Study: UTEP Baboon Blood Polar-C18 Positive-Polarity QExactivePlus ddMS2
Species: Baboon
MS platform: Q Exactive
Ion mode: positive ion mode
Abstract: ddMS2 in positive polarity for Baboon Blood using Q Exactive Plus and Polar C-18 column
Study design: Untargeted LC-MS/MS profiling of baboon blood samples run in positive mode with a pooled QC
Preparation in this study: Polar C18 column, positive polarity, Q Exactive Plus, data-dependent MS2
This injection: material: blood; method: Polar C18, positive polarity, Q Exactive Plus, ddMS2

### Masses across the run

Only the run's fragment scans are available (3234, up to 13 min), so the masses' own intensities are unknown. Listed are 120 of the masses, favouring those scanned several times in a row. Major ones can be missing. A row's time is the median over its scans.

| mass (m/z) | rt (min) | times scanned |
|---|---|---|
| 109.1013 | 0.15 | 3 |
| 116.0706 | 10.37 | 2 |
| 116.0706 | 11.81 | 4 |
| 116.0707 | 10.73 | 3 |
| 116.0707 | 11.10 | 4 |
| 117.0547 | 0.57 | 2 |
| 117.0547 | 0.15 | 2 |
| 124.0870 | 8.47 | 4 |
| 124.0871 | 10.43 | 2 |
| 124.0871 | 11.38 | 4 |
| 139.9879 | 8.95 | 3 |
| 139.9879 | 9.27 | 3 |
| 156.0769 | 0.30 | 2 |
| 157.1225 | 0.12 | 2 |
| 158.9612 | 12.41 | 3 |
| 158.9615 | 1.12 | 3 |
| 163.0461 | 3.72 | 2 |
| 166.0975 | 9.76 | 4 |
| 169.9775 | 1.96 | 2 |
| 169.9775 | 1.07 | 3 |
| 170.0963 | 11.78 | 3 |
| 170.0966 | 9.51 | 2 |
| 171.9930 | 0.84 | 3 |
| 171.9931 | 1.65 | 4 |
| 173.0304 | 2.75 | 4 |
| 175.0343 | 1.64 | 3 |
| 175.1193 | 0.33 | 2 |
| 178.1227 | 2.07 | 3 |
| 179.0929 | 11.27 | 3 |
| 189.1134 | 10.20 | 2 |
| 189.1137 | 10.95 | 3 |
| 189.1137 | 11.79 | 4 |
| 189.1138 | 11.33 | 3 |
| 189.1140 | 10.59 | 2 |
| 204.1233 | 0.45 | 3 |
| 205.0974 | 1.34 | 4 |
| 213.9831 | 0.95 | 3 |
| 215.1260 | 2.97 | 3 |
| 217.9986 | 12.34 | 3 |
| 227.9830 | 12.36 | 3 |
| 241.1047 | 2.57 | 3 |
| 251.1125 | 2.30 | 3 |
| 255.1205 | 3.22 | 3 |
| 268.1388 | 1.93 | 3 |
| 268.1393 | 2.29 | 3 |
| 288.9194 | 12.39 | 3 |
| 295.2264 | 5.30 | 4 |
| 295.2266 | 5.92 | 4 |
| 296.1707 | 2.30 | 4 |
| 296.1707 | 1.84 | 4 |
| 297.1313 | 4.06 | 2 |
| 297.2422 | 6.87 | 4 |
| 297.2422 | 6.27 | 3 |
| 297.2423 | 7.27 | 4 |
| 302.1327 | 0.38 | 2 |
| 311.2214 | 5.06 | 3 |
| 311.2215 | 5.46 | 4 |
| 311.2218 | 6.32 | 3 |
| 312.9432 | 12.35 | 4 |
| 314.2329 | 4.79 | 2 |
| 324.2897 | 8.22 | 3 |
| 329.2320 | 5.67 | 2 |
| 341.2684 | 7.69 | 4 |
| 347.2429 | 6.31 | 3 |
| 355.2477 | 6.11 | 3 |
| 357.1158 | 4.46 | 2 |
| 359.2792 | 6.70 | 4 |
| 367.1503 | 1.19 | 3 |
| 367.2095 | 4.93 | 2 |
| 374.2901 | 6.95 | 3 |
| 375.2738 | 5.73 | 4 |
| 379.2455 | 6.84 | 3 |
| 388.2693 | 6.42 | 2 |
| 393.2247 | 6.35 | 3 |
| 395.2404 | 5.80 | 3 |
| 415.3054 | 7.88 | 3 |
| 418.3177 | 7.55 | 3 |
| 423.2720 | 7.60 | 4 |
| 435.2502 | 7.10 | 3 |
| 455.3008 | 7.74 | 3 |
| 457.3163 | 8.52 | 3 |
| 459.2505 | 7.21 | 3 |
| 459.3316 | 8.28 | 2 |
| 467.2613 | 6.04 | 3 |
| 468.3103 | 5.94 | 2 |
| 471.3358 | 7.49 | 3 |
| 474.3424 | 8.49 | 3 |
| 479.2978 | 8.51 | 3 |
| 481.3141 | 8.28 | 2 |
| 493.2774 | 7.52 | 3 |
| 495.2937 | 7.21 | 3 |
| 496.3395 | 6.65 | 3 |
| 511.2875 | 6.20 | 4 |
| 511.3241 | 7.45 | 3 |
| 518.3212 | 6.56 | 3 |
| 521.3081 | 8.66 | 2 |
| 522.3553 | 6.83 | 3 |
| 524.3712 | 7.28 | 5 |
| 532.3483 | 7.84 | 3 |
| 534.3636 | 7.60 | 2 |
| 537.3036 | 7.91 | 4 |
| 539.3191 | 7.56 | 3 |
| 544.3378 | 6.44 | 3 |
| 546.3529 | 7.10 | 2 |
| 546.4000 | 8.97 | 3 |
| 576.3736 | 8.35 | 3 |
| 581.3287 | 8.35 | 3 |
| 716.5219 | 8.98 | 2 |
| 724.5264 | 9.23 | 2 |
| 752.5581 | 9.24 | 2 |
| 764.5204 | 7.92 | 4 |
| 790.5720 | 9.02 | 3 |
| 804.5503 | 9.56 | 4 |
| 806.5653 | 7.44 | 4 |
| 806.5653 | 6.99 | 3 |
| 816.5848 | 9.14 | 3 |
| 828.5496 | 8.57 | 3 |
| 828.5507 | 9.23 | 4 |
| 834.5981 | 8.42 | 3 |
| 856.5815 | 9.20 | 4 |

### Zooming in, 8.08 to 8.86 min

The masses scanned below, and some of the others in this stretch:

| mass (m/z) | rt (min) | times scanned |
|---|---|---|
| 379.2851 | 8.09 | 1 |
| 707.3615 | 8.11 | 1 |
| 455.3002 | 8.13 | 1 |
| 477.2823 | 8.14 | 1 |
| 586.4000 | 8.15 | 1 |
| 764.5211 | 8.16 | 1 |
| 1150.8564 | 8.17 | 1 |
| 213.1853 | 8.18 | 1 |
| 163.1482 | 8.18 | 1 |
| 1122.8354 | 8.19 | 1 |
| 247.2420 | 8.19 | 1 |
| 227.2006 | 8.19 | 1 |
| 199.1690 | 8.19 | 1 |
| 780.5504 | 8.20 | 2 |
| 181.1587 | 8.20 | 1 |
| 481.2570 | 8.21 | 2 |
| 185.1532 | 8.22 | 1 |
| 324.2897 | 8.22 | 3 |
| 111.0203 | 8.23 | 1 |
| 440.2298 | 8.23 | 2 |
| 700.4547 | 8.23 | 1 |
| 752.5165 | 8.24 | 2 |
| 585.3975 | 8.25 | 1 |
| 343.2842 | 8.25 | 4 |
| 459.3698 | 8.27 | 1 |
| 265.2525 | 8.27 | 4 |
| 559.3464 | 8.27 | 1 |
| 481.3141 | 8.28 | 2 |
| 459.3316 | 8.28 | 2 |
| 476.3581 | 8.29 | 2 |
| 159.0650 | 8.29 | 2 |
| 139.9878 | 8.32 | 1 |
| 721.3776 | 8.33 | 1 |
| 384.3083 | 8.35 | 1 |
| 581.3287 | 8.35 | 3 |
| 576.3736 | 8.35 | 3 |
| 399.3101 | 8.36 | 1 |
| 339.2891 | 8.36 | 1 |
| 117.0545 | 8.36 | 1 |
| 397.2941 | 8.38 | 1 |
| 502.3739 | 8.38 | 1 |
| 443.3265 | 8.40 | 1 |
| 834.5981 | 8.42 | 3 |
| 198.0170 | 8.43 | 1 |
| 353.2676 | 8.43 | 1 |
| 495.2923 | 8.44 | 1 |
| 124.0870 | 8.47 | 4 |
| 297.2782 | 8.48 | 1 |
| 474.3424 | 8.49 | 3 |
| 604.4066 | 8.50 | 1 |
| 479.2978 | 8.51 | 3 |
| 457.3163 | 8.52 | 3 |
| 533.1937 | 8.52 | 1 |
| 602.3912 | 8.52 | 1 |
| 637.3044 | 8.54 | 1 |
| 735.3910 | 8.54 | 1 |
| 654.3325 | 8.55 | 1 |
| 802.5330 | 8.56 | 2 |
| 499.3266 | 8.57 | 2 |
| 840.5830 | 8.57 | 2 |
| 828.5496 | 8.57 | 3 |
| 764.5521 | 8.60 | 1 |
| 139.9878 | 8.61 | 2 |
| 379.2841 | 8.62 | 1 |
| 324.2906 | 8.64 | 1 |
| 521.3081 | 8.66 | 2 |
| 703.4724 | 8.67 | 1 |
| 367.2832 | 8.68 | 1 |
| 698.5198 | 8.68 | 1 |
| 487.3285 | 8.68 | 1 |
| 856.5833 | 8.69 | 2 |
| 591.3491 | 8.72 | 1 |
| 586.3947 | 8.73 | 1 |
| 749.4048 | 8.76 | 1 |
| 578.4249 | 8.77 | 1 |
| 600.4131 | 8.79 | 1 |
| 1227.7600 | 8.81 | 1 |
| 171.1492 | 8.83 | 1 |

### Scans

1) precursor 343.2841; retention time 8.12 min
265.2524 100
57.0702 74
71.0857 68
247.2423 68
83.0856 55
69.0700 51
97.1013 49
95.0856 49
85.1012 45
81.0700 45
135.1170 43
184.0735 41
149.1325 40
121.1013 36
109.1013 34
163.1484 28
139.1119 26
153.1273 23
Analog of Methyl 12-hydroxyoctadecanoate (CCCCCCC(O)CCCCCCCCCCC(=O)OC); mass difference +27.9949, +CO. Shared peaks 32, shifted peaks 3. So [M+H]+ of C20H38O4. The formula is firmer than the structure.
Assigned peaks:
  m/z 57.0702 C4H9+
  m/z 69.0700 C5H9+
  m/z 71.0857 C5H11+
  m/z 81.0700 C6H9+
  m/z 83.0856 C6H11+
  m/z 85.1012 C6H13+
  m/z 95.0856 C7H11+
  m/z 97.1013 C7H13+
  m/z 109.1013 C8H13+
  m/z 121.1013 C9H13+
  m/z 135.1170 C10H15+
  m/z 139.1119 C9H15O+
  m/z 149.1325 C11H17+
  m/z 153.1273 C10H17O+
  m/z 163.1484 C12H19+
  m/z 247.2423 C18H31+
  m/z 265.2524 C18H33O+

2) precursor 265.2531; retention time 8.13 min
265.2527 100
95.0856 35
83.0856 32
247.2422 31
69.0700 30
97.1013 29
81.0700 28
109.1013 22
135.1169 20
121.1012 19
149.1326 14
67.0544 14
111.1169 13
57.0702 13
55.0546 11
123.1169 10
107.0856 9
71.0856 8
Ion formula C18H33O+; adduct and structure open. (p = 1.00).
Assigned peaks:
  m/z 55.0546 C4H7+
  m/z 57.0702 C4H9+
  m/z 67.0544 C5H7+
  m/z 69.0700 C5H9+
  m/z 71.0856 C5H11+
  m/z 81.0700 C6H9+
  m/z 83.0856 C6H11+
  m/z 95.0856 C7H11+
  m/z 97.1013 C7H13+
  m/z 107.0856 C8H11+
  m/z 109.1013 C8H13+
  m/z 111.1169 C8H15+
  m/z 121.1012 C9H13+
  m/z 123.1169 C9H15+
  m/z 135.1169 C10H15+
  m/z 149.1326 C11H17+
  m/z 247.2422 C18H31+
  m/z 265.2527 precursor

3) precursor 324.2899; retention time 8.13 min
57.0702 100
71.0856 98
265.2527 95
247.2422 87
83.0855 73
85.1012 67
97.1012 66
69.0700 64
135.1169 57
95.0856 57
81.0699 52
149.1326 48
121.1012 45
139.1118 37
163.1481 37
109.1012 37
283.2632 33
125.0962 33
Ion formula C20H38NO2+; adduct and structure open. (p = 0.98).
Assigned peaks:
  m/z 57.0702 C4H9+
  m/z 69.0700 C5H9+
  m/z 71.0856 C5H11+
  m/z 81.0699 C6H9+
  m/z 83.0855 C6H11+
  m/z 85.1012 C6H13+
  m/z 95.0856 C7H11+
  m/z 97.1012 C7H13+
  m/z 109.1012 C8H13+
  m/z 121.1012 C9H13+
  m/z 125.0962 C8H13O+
  m/z 135.1169 C10H15+
  m/z 139.1118 C9H15O+
  m/z 149.1326 C11H17+
  m/z 163.1481 C12H19+
  m/z 247.2422 C18H31+
  m/z 265.2527 C18H33O+
  m/z 283.2632 C18H35O2+

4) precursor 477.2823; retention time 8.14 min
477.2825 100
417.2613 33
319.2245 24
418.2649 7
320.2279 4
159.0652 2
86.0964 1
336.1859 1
Likely formula C25H42O7 ([M+Na]+, ion C25H42NaO7+). (p = 0.99).
Assigned peaks:
  m/z 159.0652 C7H11O4+
  m/z 319.2245 C18H32NaO3+
  m/z 417.2613 C23H38NaO5+
  m/z 477.2825 precursor

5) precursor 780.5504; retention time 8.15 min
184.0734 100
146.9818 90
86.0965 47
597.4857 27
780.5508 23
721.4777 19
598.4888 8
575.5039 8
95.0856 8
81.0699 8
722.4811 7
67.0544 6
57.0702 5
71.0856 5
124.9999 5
Ion formula C42H80NNaO8P+; adduct and structure open. (p = 0.99).
Assigned peaks:
  m/z 57.0702 C4H9+
  m/z 67.0544 C5H7+
  m/z 71.0856 C5H11+
  m/z 81.0699 C6H9+
  m/z 86.0965 C5H12N+
  m/z 95.0856 C7H11+
  m/z 146.9818 C2H5NaO4P+
  m/z 575.5039 C37H67O4+
  m/z 721.4777 C39H71NaO8P+
  m/z 780.5508 precursor

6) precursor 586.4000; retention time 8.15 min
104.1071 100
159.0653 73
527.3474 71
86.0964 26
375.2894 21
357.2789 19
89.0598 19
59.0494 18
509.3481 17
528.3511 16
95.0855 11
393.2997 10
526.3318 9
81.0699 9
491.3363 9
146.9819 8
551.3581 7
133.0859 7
Fragments with one fitting formula: 159.0653 C7H11O4+, 133.0859 C6H13O3+, 104.1071 C5H14NO+, 95.0855 C7H11+, 89.0598 C4H9O2+, 86.0964 C5H12N+, 81.0699 C6H9+, 59.0494 C3H7O+. Often a marker: 104.1071 (choline), 89.0598 (polyethylene glycol unit); isomers are possible.

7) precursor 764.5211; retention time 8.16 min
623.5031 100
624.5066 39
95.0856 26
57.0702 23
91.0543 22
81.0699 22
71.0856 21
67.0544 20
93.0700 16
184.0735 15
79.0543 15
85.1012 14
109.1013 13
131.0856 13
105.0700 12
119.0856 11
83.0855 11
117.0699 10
Ion formula C43H75NO8P+; adduct and structure open. (p = 1.00).
Assigned peaks:
  m/z 57.0702 C4H9+
  m/z 67.0544 C5H7+
  m/z 71.0856 C5H11+
  m/z 79.0543 C6H7+
  m/z 81.0699 C6H9+
  m/z 83.0855 C6H11+
  m/z 85.1012 C6H13+
  m/z 91.0543 C7H7+
  m/z 93.0700 C7H9+
  m/z 95.0856 C7H11+
  m/z 105.0700 C8H9+
  m/z 109.1013 C8H13+
  m/z 117.0699 C9H9+
  m/z 119.0856 C9H11+
  m/z 131.0856 C10H11+
  m/z 184.0735 C5H15NO4P+
  m/z 623.5031 C41H67O4+

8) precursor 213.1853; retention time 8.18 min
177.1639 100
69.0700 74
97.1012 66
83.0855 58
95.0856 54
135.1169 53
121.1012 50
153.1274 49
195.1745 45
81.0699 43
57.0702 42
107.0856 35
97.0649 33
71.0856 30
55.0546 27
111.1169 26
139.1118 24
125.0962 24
Ion formula C13H25O2+; adduct and structure open. (p = 1.00).
Ranked candidates:
  13-Hydroxytridecanoic acid, O=C(O)CCCCCCCCCCCCO as [M+H-H2O]+, p=0.04
  delta-Tridecalactone, CCCCCCCCC1CCCC(=O)O1 as [M+H]+, p=0.04
  8-hydroxytridecanoic acid, CCCCCC(O)CCCCCCC(=O)O as [M+H-H2O]+, p=0.03
  something else, p=0.89
Assigned peaks:
  m/z 55.0546 C4H7+
  m/z 57.0702 C4H9+
  m/z 69.0700 C5H9+
  m/z 71.0856 C5H11+
  m/z 81.0699 C6H9+
  m/z 83.0855 C6H11+
  m/z 95.0856 C7H11+
  m/z 97.0649 C6H9O+
  m/z 97.1012 C7H13+
  m/z 107.0856 C8H11+
  m/z 111.1169 C8H15+
  m/z 125.0962 C8H13O+
  m/z 135.1169 C10H15+
  m/z 139.1118 C9H15O+
  m/z 153.1274 C10H17O+
  m/z 177.1639 C13H21+
  m/z 195.1745 C13H23O+

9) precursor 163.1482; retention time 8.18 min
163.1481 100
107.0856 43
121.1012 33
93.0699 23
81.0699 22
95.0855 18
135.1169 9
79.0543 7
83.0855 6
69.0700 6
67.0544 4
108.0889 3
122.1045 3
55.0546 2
Ion formula C12H19+; adduct and structure open. (p = 1.00).
Assigned peaks:
  m/z 55.0546 C4H7+
  m/z 67.0544 C5H7+
  m/z 69.0700 C5H9+
  m/z 79.0543 C6H7+
  m/z 81.0699 C6H9+
  m/z 83.0855 C6H11+
  m/z 93.0699 C7H9+
  m/z 95.0855 C7H11+
  m/z 107.0856 C8H11+
  m/z 121.1012 C9H13+
  m/z 135.1169 C10H15+
  m/z 163.1481 precursor

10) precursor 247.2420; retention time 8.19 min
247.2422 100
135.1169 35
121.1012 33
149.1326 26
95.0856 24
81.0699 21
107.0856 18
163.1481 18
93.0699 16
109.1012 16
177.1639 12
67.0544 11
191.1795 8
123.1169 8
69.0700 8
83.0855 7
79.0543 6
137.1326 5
Ion formula C18H31+; adduct and structure open. (p = 1.00).
Assigned peaks:
  m/z 67.0544 C5H7+
  m/z 69.0700 C5H9+
  m/z 79.0543 C6H7+
  m/z 81.0699 C6H9+
  m/z 83.0855 C6H11+
  m/z 93.0699 C7H9+
  m/z 95.0856 C7H11+
  m/z 107.0856 C8H11+
  m/z 109.1012 C8H13+
  m/z 121.1012 C9H13+
  m/z 123.1169 C9H15+
  m/z 135.1169 C10H15+
  m/z 137.1326 C10H17+
  m/z 149.1326 C11H17+
  m/z 163.1481 C12H19+
  m/z 177.1639 C13H21+
  m/z 191.1795 C14H23+
  m/z 247.2422 precursor

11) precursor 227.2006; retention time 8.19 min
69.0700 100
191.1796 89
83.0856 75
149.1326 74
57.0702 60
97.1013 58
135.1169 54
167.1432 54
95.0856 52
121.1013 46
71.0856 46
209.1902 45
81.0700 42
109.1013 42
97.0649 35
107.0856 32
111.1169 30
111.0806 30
Ion formula C14H27O2+; adduct and structure open. (p = 1.00).
Assigned peaks:
  m/z 57.0702 C4H9+
  m/z 69.0700 C5H9+
  m/z 71.0856 C5H11+
  m/z 81.0700 C6H9+
  m/z 83.0856 C6H11+
  m/z 95.0856 C7H11+
  m/z 97.0649 C6H9O+
  m/z 97.1013 C7H13+
  m/z 107.0856 C8H11+
  m/z 109.1013 C8H13+
  m/z 111.0806 C7H11O+
  m/z 111.1169 C8H15+
  m/z 121.1013 C9H13+
  m/z 149.1326 C11H17+
  m/z 167.1432 C11H19O+
  m/z 191.1796 C14H23+
  m/z 209.1902 C14H25O+

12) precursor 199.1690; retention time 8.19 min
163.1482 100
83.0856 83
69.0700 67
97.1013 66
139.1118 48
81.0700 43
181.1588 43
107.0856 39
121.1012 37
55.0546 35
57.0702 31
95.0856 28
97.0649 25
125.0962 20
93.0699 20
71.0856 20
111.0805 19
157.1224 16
Ion formula C12H23O2+; adduct and structure open. (p = 1.00).
Ranked candidates:
  5-Dodecanolide, CCCCCCCC1CCCC(=O)O1 as [M+H]+, p=0.09
  3-hydroxylauric acid, CCCCCCCCCC(O)CC(=O)O as [M+H-H2O]+, p=0.06
  12-Hydroxy lauric acid, O=C(O)CCCCCCCCCCCO as [M+H-H2O]+, p=0.04
  something else, p=0.81
Assigned peaks:
  m/z 55.0546 C4H7+
  m/z 57.0702 C4H9+
  m/z 69.0700 C5H9+
  m/z 71.0856 C5H11+
  m/z 81.0700 C6H9+
  m/z 83.0856 C6H11+
  m/z 93.0699 C7H9+
  m/z 95.0856 C7H11+
  m/z 97.0649 C6H9O+
  m/z 97.1013 C7H13+
  m/z 107.0856 C8H11+
  m/z 111.0805 C7H11O+
  m/z 121.1012 C9H13+
  m/z 125.0962 C8H13O+
  m/z 139.1118 C9H15O+
  m/z 157.1224 C9H17O2+
  m/z 163.1482 C12H19+
  m/z 181.1588 C12H21O+

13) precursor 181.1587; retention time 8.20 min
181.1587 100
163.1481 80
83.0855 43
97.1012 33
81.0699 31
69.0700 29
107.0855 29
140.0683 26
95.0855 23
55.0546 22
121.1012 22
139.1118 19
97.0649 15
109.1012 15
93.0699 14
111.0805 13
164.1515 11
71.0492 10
Ion formula C12H21O+; adduct and structure open. (p = 1.00).
Assigned peaks:
  m/z 55.0546 C4H7+
  m/z 69.0700 C5H9+
  m/z 71.0492 C4H7O+
  m/z 81.0699 C6H9+
  m/z 83.0855 C6H11+
  m/z 93.0699 C7H9+
  m/z 95.0855 C7H11+
  m/z 97.0649 C6H9O+
  m/z 97.1012 C7H13+
  m/z 107.0855 C8H11+
  m/z 109.1012 C8H13+
  m/z 111.0805 C7H11O+
  m/z 121.1012 C9H13+
  m/z 139.1118 C9H15O+
  m/z 163.1481 C12H19+
  m/z 181.1587 precursor

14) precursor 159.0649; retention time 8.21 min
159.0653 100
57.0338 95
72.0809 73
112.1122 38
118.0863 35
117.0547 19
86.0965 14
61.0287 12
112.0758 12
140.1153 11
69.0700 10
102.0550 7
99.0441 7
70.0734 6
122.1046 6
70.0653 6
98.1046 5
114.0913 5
Mass differences fit C2H2O to 117.0547. Fragments with one fitting formula: 117.0547 C5H9O3+, 102.0550 C4H8NO2+, 99.0441 C5H7O2+, 69.0700 C5H9+, 61.0287 C2H5O2+, 57.0338 C3H5O+.

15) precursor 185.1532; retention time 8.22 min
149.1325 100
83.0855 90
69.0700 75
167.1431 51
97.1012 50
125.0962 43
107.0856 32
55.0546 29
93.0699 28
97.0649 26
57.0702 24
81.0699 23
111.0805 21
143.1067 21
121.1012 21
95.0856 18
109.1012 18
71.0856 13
Ion formula C11H21O2+; adduct and structure open. (p = 1.00).
Assigned peaks:
  m/z 55.0546 C4H7+
  m/z 57.0702 C4H9+
  m/z 69.0700 C5H9+
  m/z 71.0856 C5H11+
  m/z 81.0699 C6H9+
  m/z 83.0855 C6H11+
  m/z 93.0699 C7H9+
  m/z 95.0856 C7H11+
  m/z 97.0649 C6H9O+
  m/z 97.1012 C7H13+
  m/z 107.0856 C8H11+
  m/z 109.1012 C8H13+
  m/z 111.0805 C7H11O+
  m/z 121.1012 C9H13+
  m/z 125.0962 C8H13O+
  m/z 143.1067 C8H15O2+
  m/z 149.1325 C11H17+
  m/z 167.1431 C11H19O+

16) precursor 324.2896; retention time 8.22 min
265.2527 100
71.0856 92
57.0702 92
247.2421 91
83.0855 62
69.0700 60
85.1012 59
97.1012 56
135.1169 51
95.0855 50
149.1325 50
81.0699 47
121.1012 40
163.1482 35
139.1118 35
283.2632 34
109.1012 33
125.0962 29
Ion formula C20H38NO2+; adduct and structure open. (p = 0.98).
Assigned peaks:
  m/z 57.0702 C4H9+
  m/z 69.0700 C5H9+
  m/z 71.0856 C5H11+
  m/z 81.0699 C6H9+
  m/z 83.0855 C6H11+
  m/z 85.1012 C6H13+
  m/z 95.0855 C7H11+
  m/z 97.1012 C7H13+
  m/z 109.1012 C8H13+
  m/z 121.1012 C9H13+
  m/z 125.0962 C8H13O+
  m/z 135.1169 C10H15+
  m/z 139.1118 C9H15O+
  m/z 149.1325 C11H17+
  m/z 163.1482 C12H19+
  m/z 247.2421 C18H31+
  m/z 265.2527 C18H33O+
  m/z 283.2632 C18H35O2+

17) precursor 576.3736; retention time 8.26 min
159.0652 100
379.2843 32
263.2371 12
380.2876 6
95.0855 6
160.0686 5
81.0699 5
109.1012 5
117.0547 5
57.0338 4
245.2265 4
Tentatively 2,3-diacetyloxypropyl 9,10-diacetyloxyoctadecanoate, CCCCCCCCC(OC(C)=O)C(CCCCCCCC(=O)OCC(COC(C)=O)OC(C)=O)OC(C)=O or a related isomer (C29H50O10, [M+NH4]+). (p = 0.51).
Ranked candidates for C29H50O10 [M+NH4]+:
  2,3-diacetyloxypropyl 9,10-diacetyloxyoctadecanoate, CCCCCCCCC(OC(C)=O)C(CCCCCCCC(=O)OCC(COC(C)=O)OC(C)=O)OC(C)=O, p=0.11
  1,3-diacetyloxypropan-2-yl 9,10-diacetyloxyoctadecanoate, CCCCCCCCC(OC(C)=O)C(CCCCCCCC(=O)OC(COC(C)=O)COC(C)=O)OC(C)=O, p=0.03
  something else, p=0.86
Assigned peaks:
  m/z 57.0338 C3H5O+
  m/z 81.0699 C6H9+
  m/z 95.0855 C7H11+
  m/z 109.1012 C8H13+
  m/z 117.0547 C5H9O3+
  m/z 159.0652 C7H11O4+
  m/z 245.2265 C18H29+
  m/z 263.2371 C18H31O+
  m/z 379.2843 C23H39O4+

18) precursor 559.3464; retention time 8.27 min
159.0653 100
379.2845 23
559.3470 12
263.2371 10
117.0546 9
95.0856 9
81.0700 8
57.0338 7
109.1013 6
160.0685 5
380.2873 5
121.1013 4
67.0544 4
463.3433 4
Comes out with scan 17, and together they fit one molecule, C29H50O10, as [M+NH4]+ there and [M+H]+ here. The ion is then C29H51O10+.
Ranked candidates for C29H50O10 [M+H]+:
  2,3-diacetyloxypropyl 9,10-diacetyloxyoctadecanoate, CCCCCCCCC(OC(C)=O)C(CCCCCCCC(=O)OCC(COC(C)=O)OC(C)=O)OC(C)=O, p=0.11
  something else, p=0.89
Assigned peaks:
  m/z 57.0338 C3H5O+
  m/z 67.0544 C5H7+
  m/z 81.0700 C6H9+
  m/z 95.0856 C7H11+
  m/z 109.1013 C8H13+
  m/z 117.0546 C5H9O3+
  m/z 121.1013 C9H13+
  m/z 159.0653 C7H11O4+
  m/z 263.2371 C18H31O+
  m/z 379.2845 C23H39O4+
  m/z 463.3433 C28H47O5+
  m/z 559.3470 precursor

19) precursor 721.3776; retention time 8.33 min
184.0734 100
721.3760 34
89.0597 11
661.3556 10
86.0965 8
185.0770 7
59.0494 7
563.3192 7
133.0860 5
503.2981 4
Fragments with one fitting formula: 133.0860 C6H13O3+, 89.0597 C4H9O2+, 86.0965 C5H12N+, 59.0494 C3H7O+.

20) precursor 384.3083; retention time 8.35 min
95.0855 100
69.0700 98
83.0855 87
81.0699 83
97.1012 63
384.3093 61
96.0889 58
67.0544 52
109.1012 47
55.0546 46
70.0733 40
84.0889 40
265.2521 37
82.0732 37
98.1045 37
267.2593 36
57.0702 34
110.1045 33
Fragments with one fitting formula: 109.1012 C8H13+, 97.1012 C7H13+, 95.0855 C7H11+, 83.0855 C6H11+, 81.0699 C6H9+, 69.0700 C5H9+, 67.0544 C5H7+, 57.0702 C4H9+, 55.0546 C4H7+.

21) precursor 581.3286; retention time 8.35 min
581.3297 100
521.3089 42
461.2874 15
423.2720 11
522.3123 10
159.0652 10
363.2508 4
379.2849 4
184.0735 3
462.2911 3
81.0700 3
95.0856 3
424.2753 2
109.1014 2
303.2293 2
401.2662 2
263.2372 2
Elutes with scan 17, and the two masses fit one molecule, C29H50O10, as [M+NH4]+ there and [M+Na]+ here. That would make the ion C29H50NaO10+.
Assigned peaks:
  m/z 81.0700 C6H9+
  m/z 95.0856 C7H11+
  m/z 109.1014 C8H13+
  m/z 159.0652 C7H11O4+
  m/z 263.2372 C18H31O+
  m/z 303.2293 C18H32NaO2+
  m/z 363.2508 C20H36NaO4+
  m/z 379.2849 C23H39O4+
  m/z 401.2662 C23H38NaO4+
  m/z 423.2720 C22H40NaO6+
  m/z 461.2874 C25H42NaO6+
  m/z 521.3089 C27H46NaO8+
  m/z 581.3297 precursor

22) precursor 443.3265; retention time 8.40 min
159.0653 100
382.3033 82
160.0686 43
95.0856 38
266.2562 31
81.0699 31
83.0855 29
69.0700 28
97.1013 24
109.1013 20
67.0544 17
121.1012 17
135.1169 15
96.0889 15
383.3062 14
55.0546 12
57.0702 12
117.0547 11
Fragments with one fitting formula: 159.0653 C7H11O4+, 135.1169 C10H15+, 121.1012 C9H13+, 117.0547 C5H9O3+, 109.1013 C8H13+, 97.1013 C7H13+, 95.0856 C7H11+, 83.0855 C6H11+, 81.0699 C6H9+, 69.0700 C5H9+, 67.0544 C5H7+, 57.0702 C4H9+, 55.0546 C4H7+.

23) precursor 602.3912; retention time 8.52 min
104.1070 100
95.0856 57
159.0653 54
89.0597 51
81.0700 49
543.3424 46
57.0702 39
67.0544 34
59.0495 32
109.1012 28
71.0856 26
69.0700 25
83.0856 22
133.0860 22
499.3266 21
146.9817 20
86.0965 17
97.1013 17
Fragments with one fitting formula: 159.0653 C7H11O4+, 133.0860 C6H13O3+, 109.1012 C8H13+, 104.1070 C5H14NO+, 97.1013 C7H13+, 95.0856 C7H11+, 89.0597 C4H9O2+, 86.0965 C5H12N+, 83.0856 C6H11+, 81.0700 C6H9+, 71.0856 C5H11+, 69.0700 C5H9+, 67.0544 C5H7+, 59.0495 C3H7O+, 57.0702 C4H9+. Often a marker: 133.0860 (polyethylene glycol unit), 104.1070 (choline), 89.0597 (polyethylene glycol unit); isomers are possible. Tentative formulas, best first: C31H56NO10+ 0.47.

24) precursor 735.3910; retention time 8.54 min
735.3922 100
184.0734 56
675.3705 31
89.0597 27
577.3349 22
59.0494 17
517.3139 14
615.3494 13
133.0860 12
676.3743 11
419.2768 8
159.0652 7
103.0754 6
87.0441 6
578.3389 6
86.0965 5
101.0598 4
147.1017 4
Mass differences fit C2H4O2 to 675.3705. Fragments with one fitting formula: 147.1017 C7H15O3+, 133.0860 C6H13O3+, 103.0754 C5H11O2+, 101.0598 C5H9O2+, 89.0597 C4H9O2+, 87.0441 C4H7O2+, 86.0965 C5H12N+, 59.0494 C3H7O+. Often a marker: 133.0860 (polyethylene glycol unit), 89.0597 (polyethylene glycol unit); isomers are possible.

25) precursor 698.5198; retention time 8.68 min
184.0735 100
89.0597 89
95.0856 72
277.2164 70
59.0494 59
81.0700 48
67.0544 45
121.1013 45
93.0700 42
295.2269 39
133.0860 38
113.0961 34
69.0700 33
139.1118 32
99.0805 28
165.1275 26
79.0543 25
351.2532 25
Fragments with one fitting formula: 165.1275 C11H17O+, 139.1118 C9H15O+, 133.0860 C6H13O3+, 121.1013 C9H13+, 113.0961 C7H13O+, 99.0805 C6H11O+, 95.0856 C7H11+, 93.0700 C7H9+, 89.0597 C4H9O2+, 81.0700 C6H9+, 79.0543 C6H7+, 69.0700 C5H9+, 67.0544 C5H7+, 59.0494 C3H7O+. Often a marker: 133.0860 (polyethylene glycol unit), 89.0597 (polyethylene glycol unit); isomers are possible.

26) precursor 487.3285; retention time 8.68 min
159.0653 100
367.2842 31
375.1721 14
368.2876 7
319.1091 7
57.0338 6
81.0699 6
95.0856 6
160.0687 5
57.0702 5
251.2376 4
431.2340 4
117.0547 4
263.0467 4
Likely formula C26H46O8 ([M+H]+, ion C26H47O8+). Another ion of the same compound would help confirm this. (p = 0.78).
Assigned peaks:
  m/z 57.0338 C3H5O+
  m/z 57.0702 C4H9+
  m/z 81.0699 C6H9+
  m/z 95.0856 C7H11+
  m/z 117.0547 C5H9O3+
  m/z 159.0653 C7H11O4+
  m/z 251.2376 C17H31O+
  m/z 367.2842 C22H39O4+

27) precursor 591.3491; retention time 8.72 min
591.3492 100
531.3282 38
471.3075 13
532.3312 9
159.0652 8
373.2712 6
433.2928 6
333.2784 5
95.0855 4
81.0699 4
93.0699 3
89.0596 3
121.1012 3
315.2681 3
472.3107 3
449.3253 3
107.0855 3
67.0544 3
Mass differences fit C2H4O2 to 531.3282. Tentative formulas, best first: C28H51N2O11+ 0.53. If C28H51N2O11+: assigned product ions: 531.3282 C26H47N2O9+, 471.3075 C24H43N2O7+, 449.3253 C27H45O5+, 433.2928 C21H41N2O7+, 373.2712 C19H37N2O5+, 333.2784 C22H37O2+, 315.2681 C22H35O+, 159.0652 C7H11O4+, 121.1012 C9H13+, 107.0855 C8H11+, 95.0855 C7H11+, 93.0699 C7H9+, 89.0596 C4H9O2+, 81.0699 C6H9+, 67.0544 C5H7+.

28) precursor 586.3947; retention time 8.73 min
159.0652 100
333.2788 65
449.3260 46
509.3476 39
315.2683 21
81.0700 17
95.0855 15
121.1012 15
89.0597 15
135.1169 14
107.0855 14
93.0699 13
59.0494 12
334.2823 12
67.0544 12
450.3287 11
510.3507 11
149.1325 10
Tentative formulas, best first: C31H56NO9+ 0.68. If C31H56NO9+: peaks explained: 509.3476 C29H49O7+, 449.3260 C27H45O5+, 333.2788 C22H37O2+, 315.2683 C22H35O+, 159.0652 C7H11O4+, 149.1325 C11H17+, 135.1169 C10H15+, 121.1012 C9H13+, 107.0855 C8H11+, 95.0855 C7H11+, 93.0699 C7H9+, 81.0700 C6H9+, 67.0544 C5H7+, 59.0494 C3H7O+.

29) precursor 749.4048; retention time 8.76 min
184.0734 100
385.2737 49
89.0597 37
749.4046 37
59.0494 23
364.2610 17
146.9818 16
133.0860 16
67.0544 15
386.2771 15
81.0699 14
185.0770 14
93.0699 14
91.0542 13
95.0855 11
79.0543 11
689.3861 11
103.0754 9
Mass differences fit C2H4O2 to 689.3861. Fragments with one fitting formula: 133.0860 C6H13O3+, 103.0754 C5H11O2+, 95.0855 C7H11+, 93.0699 C7H9+, 91.0542 C7H7+, 89.0597 C4H9O2+, 81.0699 C6H9+, 79.0543 C6H7+, 67.0544 C5H7+, 59.0494 C3H7O+. Often a marker: 133.0860 (polyethylene glycol unit), 89.0597 (polyethylene glycol unit); isomers are possible.

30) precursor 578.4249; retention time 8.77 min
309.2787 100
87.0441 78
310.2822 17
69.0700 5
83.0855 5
Ion formula probably C30H60NO9+. (p = 0.56).
Ranked candidates for C30H56O9 [M+NH4]+:
  CCCCCCCCC=CCCCCCCCC(=O)OCCOCCOCCOCCOCCOCC(=O)O (in silico), p=0.12
  something else, p=0.88
Assigned peaks:
  m/z 69.0700 C5H9+
  m/z 83.0855 C6H11+
  m/z 87.0441 C4H7O2+
  m/z 309.2787 C20H37O2+

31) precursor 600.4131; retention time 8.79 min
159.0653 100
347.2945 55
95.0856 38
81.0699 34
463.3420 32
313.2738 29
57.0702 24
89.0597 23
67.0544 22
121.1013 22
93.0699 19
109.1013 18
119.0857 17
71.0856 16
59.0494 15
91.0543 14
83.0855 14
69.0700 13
Fragments with one fitting formula: 159.0653 C7H11O4+, 121.1013 C9H13+, 119.0857 C9H11+, 109.1013 C8H13+, 95.0856 C7H11+, 93.0699 C7H9+, 91.0543 C7H7+, 89.0597 C4H9O2+, 83.0855 C6H11+, 81.0699 C6H9+, 71.0856 C5H11+, 69.0700 C5H9+, 67.0544 C5H7+, 59.0494 C3H7O+, 57.0702 C4H9+. Often a marker: 89.0597 (polyethylene glycol unit); isomers are possible. Tentative formulas, best first: C32H58NO9+ 0.15.

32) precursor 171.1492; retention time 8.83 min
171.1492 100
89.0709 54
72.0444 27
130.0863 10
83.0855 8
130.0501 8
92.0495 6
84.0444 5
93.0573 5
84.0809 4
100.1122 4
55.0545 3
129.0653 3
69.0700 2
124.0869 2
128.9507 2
Tentatively 3-Cyclohexyl-1,1-dimethylurea, CN(C)C(=O)NC1CCCCC1 or a related isomer (C9H18N2O, [M+H]+). (p = 0.53).
Ranked candidates for C9H18N2O [M+H]+:
  3-Cyclohexyl-1,1-dimethylurea, CN(C)C(=O)NC1CCCCC1, p=0.31
  something else, p=0.69
Assigned peaks:
  m/z 55.0545 C4H7+
  m/z 69.0700 C5H9+
  m/z 72.0444 C3H6NO+
  m/z 83.0855 C6H11+
  m/z 84.0444 C4H6NO+
  m/z 84.0809 C5H10N+
  m/z 89.0709 C3H9N2O+
  m/z 92.0495 C6H6N+
  m/z 100.1122 C6H14N+
  m/z 171.1492 precursor

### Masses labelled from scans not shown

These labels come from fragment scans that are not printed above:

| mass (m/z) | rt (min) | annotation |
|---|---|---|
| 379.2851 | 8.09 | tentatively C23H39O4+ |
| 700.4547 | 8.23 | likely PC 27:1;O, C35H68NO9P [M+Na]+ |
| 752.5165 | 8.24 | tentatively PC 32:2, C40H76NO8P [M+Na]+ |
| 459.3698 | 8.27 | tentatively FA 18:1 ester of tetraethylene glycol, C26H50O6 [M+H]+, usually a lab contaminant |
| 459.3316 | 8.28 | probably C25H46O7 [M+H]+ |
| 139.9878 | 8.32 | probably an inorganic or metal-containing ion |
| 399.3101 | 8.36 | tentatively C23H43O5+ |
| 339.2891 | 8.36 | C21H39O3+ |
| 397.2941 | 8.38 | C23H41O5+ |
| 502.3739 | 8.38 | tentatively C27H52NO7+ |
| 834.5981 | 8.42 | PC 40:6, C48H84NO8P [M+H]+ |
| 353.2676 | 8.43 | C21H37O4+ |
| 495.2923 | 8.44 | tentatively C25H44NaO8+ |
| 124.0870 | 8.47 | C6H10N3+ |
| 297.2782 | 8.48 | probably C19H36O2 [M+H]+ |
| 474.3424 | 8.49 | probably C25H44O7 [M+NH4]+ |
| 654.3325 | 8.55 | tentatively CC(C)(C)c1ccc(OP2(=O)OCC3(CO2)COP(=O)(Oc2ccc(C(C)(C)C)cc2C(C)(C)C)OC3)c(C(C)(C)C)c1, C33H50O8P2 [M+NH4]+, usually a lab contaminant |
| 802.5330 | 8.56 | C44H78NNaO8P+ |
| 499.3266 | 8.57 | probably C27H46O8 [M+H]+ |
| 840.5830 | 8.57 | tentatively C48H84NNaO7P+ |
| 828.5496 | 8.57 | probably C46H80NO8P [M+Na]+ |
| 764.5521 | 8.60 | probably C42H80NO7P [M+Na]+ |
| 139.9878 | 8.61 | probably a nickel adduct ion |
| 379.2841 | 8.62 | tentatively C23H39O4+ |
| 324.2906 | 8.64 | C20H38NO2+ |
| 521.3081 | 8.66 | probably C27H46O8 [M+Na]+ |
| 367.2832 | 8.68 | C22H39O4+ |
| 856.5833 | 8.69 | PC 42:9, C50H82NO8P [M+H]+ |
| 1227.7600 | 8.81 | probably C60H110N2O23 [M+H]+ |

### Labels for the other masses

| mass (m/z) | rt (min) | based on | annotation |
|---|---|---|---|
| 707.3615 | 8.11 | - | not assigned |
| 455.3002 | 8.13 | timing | probably [M+H]+ of the molecule that gives 477.2823 (C25H42O7) |
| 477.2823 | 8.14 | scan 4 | probably C25H42O7 [M+Na]+ |
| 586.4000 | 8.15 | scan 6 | not assigned |
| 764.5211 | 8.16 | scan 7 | C43H75NO8P+ |
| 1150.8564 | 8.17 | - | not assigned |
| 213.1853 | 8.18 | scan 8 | C13H25O2+ |
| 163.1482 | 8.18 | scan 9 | C12H19+ |
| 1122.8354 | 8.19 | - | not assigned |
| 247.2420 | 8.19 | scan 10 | C18H31+ |
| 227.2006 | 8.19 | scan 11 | C14H27O2+ |
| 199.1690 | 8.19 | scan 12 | C12H23O2+ |
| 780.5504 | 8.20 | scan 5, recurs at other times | C42H80NNaO8P+ (perhaps background, or a peak's tail) |
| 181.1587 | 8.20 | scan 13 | C12H21O+ |
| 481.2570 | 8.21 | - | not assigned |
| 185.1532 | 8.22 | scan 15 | C11H21O2+ |
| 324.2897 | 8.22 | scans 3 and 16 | C20H38NO2+ |
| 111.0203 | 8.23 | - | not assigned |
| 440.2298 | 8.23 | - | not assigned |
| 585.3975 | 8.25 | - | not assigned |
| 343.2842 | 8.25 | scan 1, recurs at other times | probably C20H38O4 [M+H]+ (perhaps background, or a peak's tail) |
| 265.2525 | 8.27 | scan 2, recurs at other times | C18H33O+ (perhaps background, or a peak's tail) |
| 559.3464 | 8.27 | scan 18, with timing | probably [M+H]+ of the molecule that gives 576.3736 (C29H50O10) |
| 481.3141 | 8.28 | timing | probably [M+Na]+ of the molecule that gives 459.3316 (C25H46O7) |
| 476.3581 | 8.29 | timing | probably [M+NH4]+ of the molecule that gives 459.3316 (C25H46O7) |
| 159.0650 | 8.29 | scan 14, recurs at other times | not assigned (perhaps background, or a peak's tail) |
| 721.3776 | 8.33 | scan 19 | not assigned |
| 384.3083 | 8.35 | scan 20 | not assigned |
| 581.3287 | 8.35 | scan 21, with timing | probably [M+Na]+ of the molecule that gives 576.3736 (C29H50O10) |
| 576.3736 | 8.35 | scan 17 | tentatively 2,3-diacetyloxypropyl 9,10-diacetyloxyoctadecanoate or an isomer, C29H50O10 [M+NH4]+ |
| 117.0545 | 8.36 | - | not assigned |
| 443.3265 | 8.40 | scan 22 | not assigned |
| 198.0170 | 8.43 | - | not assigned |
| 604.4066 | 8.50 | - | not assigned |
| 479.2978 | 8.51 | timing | probably [M+Na]+ of the molecule that gives 474.3424 (C25H44O7) |
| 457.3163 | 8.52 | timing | probably [M+H]+ of the molecule that gives 474.3424 (C25H44O7) |
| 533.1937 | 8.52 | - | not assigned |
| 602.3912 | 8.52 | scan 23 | not assigned |
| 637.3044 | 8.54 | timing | probably [M+H]+ of the molecule that gives 654.3325 (C33H50O8P2), usually a lab contaminant |
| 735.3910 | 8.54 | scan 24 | not assigned |
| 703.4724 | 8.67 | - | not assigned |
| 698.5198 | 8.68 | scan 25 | not assigned |
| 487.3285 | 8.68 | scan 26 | probably C26H46O8 [M+H]+ |
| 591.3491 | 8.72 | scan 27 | not assigned |
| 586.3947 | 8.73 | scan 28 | not assigned |
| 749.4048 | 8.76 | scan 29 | not assigned |
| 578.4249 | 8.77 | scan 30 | tentatively C30H60NO9+ |
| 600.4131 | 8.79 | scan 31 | not assigned |
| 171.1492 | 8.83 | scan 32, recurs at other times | tentatively 3-Cyclohexyl-1,1-dimethylurea or an isomer, C9H18N2O [M+H]+ (perhaps background, or a peak's tail) |

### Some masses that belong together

- At 8.14 min, 2 masses probably come from one molecule, C25H42O7: 477.2823 [M+Na]+ and 455.3002 [M+H]+.
- At 8.28 min, 3 masses probably come from one molecule, C25H46O7: 459.3316 [M+H]+, 481.3141 [M+Na]+ and 476.3581 [M+NH4]+.
- At 8.35 min, 3 masses probably come from one molecule, tentatively 2,3-diacetyloxypropyl 9,10-diacetyloxyoctadecanoate or an isomer (C29H50O10): 576.3736 [M+NH4]+, 559.3464 [M+H]+ and 581.3287 [M+Na]+.
- At 8.49 min, 3 masses probably come from one molecule, C25H44O7: 474.3424 [M+NH4]+, 457.3163 [M+H]+ and 479.2978 [M+Na]+.
- At 8.55 min, 2 masses probably come from one molecule, tentatively CC(C)(C)c1ccc(OP2(=O)OCC3(CO2)COP(=O)(Oc2ccc(C(C)(C)C)cc2C(C)(C)C)OC3)c(C(C)(C)C)c1 (C33H50O8P2), usually a lab contaminant: 654.3325 [M+NH4]+ and 637.3044 [M+H]+.